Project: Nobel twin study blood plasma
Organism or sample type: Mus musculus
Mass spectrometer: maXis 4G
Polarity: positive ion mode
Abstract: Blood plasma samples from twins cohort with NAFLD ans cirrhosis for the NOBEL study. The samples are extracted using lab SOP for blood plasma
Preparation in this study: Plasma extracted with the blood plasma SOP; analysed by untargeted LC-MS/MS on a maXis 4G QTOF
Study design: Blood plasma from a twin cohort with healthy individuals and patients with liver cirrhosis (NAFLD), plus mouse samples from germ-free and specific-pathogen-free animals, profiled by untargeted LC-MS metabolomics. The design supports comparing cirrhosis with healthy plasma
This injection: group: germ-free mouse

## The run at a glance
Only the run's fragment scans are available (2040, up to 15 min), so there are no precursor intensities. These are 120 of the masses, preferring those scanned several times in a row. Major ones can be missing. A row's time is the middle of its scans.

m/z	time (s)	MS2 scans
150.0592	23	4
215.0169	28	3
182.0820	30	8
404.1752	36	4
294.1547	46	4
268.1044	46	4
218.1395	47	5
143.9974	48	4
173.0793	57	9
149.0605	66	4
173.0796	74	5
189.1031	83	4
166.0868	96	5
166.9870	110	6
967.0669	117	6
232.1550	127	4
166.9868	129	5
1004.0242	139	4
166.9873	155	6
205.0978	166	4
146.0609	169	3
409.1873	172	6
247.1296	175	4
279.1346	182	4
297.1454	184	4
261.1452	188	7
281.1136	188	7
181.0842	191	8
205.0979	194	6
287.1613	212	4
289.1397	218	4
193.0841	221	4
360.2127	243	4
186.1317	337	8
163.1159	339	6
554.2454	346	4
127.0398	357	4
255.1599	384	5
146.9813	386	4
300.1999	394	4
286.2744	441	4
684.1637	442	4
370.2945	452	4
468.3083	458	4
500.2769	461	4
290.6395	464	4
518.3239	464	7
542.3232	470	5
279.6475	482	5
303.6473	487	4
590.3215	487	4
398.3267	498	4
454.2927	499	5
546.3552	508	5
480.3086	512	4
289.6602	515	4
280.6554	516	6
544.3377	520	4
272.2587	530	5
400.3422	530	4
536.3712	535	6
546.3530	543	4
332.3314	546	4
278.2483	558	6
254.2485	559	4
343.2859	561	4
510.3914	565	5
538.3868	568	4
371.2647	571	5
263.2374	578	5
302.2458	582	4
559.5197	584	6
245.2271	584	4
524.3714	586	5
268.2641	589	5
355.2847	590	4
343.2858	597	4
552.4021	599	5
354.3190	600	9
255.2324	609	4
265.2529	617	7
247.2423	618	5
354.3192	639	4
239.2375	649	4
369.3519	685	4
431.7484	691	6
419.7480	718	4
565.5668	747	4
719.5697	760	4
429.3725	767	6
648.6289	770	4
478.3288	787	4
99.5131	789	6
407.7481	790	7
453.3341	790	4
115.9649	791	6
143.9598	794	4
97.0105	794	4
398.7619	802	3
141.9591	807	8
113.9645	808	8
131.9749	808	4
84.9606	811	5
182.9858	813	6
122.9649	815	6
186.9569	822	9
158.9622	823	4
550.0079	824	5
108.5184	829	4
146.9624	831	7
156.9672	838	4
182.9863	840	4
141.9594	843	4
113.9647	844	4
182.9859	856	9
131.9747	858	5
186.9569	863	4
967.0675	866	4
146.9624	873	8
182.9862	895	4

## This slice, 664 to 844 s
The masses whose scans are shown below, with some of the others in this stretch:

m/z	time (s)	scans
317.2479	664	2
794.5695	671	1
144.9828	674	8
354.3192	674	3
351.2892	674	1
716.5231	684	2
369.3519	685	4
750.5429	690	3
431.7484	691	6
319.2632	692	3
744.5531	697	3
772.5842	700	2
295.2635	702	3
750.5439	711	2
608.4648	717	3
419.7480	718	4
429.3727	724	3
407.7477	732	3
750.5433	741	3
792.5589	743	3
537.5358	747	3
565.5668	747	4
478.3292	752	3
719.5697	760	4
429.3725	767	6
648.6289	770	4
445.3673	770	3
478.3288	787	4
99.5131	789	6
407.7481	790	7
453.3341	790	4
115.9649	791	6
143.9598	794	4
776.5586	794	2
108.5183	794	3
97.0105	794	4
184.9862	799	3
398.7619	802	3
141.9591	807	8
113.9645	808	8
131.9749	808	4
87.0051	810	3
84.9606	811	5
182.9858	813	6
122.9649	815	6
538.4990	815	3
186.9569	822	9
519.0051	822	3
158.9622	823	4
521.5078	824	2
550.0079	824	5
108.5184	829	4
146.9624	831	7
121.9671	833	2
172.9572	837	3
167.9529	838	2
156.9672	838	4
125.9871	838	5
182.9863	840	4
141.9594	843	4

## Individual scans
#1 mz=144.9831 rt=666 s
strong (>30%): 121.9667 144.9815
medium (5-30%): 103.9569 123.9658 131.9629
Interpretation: Ion formula probably C5H2N2NaS+. This scan alone may not settle the call. Much of the strong signal is not assigned to this ion.

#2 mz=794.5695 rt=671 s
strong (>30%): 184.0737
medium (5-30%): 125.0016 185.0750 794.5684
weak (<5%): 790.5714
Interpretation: Ion formula C45H81NO8P+; adduct and structure open. (p = 0.98). Class: Glycerophospholipids. This scan alone may not settle the call.
Annotated peaks:
- 184.0737 C5H15NO4P+
- 794.5684 precursor

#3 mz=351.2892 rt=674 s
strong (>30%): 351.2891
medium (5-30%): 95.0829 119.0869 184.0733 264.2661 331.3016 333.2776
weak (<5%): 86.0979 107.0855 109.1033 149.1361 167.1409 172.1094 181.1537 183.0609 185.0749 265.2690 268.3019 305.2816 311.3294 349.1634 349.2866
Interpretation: Low-mass fragments fit 119.0869 C9H11+, 107.0855 C8H11+.

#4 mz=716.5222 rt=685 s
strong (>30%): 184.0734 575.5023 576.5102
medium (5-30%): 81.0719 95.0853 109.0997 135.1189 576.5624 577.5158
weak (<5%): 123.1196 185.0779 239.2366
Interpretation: Ion formula C39H75NO8P+; adduct and structure open. This scan alone may not settle the call.

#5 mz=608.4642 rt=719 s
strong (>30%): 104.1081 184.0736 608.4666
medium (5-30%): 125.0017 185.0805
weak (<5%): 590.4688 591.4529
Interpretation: Level 3: LPC 24:0 | C32H66NO7P | [M+H]+.
Annotated peaks:
- 104.1081 C5H14NO+
- 184.0736 C5H15NO4P+
- 608.4666 precursor

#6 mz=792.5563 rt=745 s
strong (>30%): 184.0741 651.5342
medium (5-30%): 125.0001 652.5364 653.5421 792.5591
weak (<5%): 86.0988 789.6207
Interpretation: Ion formula C45H79NO8P+; adduct and structure open. (p = 0.94). Class: Glycerophospholipids. This scan alone may not settle the call.
Annotated peaks:
- 125.0001 C2H6O4P+
- 184.0741 C5H15NO4P+
- 792.5591 precursor

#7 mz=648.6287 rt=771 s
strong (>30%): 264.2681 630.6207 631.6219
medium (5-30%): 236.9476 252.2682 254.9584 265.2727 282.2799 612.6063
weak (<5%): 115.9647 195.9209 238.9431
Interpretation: Ion formula C42H82NO3+; adduct and structure open. This scan alone may not settle the call.

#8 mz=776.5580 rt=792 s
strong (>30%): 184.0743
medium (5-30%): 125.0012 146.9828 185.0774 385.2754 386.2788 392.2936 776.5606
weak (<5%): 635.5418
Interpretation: Ion formula C45H79NO7P+; adduct and structure open. (p = 1.00). Class: Glycerophospholipids.
Annotated peaks:
- 125.0012 C2H6O4P+
- 184.0743 C5H15NO4P+
- 392.2936 C20H43NO4P+
- 776.5606 precursor

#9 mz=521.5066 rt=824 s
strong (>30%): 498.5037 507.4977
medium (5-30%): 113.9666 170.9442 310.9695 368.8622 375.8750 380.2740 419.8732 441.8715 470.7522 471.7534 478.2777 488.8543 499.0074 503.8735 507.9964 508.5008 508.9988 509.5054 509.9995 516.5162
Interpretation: Likely inorganic or metal-containing ion. (p = 0.65)

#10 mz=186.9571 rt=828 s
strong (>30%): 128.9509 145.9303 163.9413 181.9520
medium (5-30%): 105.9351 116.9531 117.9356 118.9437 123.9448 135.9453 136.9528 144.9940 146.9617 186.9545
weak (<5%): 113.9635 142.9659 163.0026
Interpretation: Likely inorganic or metal-containing ion. (p = 0.80)

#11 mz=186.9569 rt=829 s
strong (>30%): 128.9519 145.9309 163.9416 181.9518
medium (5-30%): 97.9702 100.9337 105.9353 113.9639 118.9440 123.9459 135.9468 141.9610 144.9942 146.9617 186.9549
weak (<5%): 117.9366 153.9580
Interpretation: Likely inorganic or metal-containing ion. (p = 0.80)

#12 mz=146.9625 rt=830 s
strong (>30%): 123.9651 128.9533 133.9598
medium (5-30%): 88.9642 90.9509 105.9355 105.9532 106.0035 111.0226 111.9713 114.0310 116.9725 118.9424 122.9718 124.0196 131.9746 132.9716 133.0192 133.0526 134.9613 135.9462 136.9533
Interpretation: Likely inorganic or metal-containing ion. (p = 0.80)

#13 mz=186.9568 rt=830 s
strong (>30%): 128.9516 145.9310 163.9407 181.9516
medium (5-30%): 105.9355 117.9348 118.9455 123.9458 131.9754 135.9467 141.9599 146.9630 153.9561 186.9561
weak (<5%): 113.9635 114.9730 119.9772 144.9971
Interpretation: Likely inorganic or metal-containing ion. (p = 0.80)

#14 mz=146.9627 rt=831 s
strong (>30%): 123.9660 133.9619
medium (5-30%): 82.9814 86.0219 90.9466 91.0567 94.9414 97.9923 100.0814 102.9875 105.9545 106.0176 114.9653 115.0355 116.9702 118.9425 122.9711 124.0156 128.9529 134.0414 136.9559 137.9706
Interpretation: Likely inorganic or metal-containing ion. (p = 0.65)

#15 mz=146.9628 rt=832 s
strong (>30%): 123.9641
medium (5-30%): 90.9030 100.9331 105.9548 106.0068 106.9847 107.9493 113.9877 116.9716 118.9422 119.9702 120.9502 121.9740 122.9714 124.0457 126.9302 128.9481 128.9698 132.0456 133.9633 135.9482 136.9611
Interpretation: Likely inorganic or metal-containing ion. (p = 0.65)

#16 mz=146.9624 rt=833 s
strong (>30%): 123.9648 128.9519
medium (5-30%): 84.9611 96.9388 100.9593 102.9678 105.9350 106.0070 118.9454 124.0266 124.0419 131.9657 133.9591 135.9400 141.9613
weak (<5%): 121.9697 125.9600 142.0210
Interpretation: Likely inorganic or metal-containing ion. (p = 0.80)

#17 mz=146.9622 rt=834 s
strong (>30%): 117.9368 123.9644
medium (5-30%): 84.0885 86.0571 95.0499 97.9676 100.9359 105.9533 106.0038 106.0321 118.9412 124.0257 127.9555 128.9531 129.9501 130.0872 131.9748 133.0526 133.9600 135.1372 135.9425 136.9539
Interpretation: Likely inorganic or metal-containing ion. (p = 0.65)

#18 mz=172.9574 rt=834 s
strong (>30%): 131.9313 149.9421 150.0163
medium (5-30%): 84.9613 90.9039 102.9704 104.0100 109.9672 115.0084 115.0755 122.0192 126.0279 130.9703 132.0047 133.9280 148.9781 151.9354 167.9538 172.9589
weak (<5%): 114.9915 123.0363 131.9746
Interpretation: Likely inorganic or metal-containing ion. (p = 0.80)

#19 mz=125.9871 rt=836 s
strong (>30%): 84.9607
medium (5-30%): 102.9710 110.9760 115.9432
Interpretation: Likely inorganic or metal-containing ion. (p = 0.80)

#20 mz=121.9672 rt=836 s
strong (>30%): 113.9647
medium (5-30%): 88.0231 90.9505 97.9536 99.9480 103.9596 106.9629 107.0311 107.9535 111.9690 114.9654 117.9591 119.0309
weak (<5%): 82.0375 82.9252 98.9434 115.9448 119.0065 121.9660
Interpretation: Likely inorganic or metal-containing ion. (p = 0.80)

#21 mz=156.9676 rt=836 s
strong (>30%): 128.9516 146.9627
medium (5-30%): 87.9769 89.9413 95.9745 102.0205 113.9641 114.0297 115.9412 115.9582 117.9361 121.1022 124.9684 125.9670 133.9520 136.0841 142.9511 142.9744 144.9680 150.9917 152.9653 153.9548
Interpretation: Likely inorganic or metal-containing ion. (p = 0.65)

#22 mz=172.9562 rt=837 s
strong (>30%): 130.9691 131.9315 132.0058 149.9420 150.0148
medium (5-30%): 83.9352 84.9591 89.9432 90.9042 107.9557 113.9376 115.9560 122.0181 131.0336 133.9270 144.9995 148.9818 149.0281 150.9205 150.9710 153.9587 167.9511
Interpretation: Likely inorganic or metal-containing ion. (p = 0.65)

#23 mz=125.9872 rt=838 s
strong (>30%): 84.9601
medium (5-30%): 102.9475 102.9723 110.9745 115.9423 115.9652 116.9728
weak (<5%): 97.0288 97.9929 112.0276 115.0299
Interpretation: Likely inorganic or metal-containing ion. This scan alone may not settle the call. (p = 0.68)

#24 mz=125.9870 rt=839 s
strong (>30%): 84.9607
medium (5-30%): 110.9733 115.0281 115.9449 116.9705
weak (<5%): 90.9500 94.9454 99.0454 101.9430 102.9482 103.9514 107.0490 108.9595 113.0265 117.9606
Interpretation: Likely inorganic or metal-containing ion. This scan alone may not settle the call. (p = 0.78)

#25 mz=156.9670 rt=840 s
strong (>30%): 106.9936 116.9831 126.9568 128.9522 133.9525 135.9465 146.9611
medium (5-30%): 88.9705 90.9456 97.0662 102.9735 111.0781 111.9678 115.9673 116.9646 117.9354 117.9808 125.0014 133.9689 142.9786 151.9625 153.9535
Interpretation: Likely inorganic or metal-containing ion. This scan alone may not settle the call. (p = 0.77)

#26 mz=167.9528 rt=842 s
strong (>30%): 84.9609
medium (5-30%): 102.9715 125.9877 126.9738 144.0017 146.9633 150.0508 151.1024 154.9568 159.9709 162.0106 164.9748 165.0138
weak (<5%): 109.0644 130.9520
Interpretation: Likely inorganic or metal-containing ion. (p = 0.80)

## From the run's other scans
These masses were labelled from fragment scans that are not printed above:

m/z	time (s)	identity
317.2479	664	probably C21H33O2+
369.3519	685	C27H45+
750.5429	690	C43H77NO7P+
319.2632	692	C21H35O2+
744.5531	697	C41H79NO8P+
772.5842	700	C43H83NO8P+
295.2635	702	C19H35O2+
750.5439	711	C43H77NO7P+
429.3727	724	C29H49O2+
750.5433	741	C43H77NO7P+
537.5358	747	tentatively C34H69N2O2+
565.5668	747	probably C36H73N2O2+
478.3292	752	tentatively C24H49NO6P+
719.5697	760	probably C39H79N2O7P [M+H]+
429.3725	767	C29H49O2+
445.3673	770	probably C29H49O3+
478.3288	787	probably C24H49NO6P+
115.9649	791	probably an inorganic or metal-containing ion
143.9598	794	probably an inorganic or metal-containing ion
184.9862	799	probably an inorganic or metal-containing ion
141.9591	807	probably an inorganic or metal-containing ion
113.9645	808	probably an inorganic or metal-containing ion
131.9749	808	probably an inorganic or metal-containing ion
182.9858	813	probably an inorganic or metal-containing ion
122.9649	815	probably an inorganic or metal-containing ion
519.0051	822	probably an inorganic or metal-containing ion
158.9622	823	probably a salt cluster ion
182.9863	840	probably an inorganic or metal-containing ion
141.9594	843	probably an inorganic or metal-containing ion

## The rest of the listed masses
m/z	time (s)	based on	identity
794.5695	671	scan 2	probably C45H81NO8P+
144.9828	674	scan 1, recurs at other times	tentatively C5H2N2NaS+ (the spectrum may be mixed) (perhaps background, or a peak's tail)
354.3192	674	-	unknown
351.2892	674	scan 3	unknown
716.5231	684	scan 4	probably C39H75NO8P+
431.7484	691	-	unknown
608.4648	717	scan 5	LPC 24:0, C32H66NO7P [M+H]+
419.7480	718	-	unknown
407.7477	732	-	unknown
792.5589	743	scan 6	probably C45H79NO8P+
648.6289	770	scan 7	probably C42H82NO3+
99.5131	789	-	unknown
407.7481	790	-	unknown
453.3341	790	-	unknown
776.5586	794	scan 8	C45H79NO7P+
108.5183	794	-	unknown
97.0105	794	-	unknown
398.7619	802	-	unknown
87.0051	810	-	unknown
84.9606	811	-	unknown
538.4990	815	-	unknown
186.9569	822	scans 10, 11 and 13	probably an inorganic or metal-containing ion
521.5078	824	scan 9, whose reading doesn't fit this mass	unknown
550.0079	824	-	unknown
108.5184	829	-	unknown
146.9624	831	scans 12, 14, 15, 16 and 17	probably an inorganic or metal-containing ion
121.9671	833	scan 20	probably an inorganic or metal-containing ion
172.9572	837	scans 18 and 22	probably an inorganic or metal-containing ion
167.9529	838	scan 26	probably an inorganic or metal-containing ion
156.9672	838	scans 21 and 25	probably an inorganic or metal-containing ion
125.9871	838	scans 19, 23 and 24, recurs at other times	probably an inorganic or metal-containing ion (perhaps background, or a peak's tail)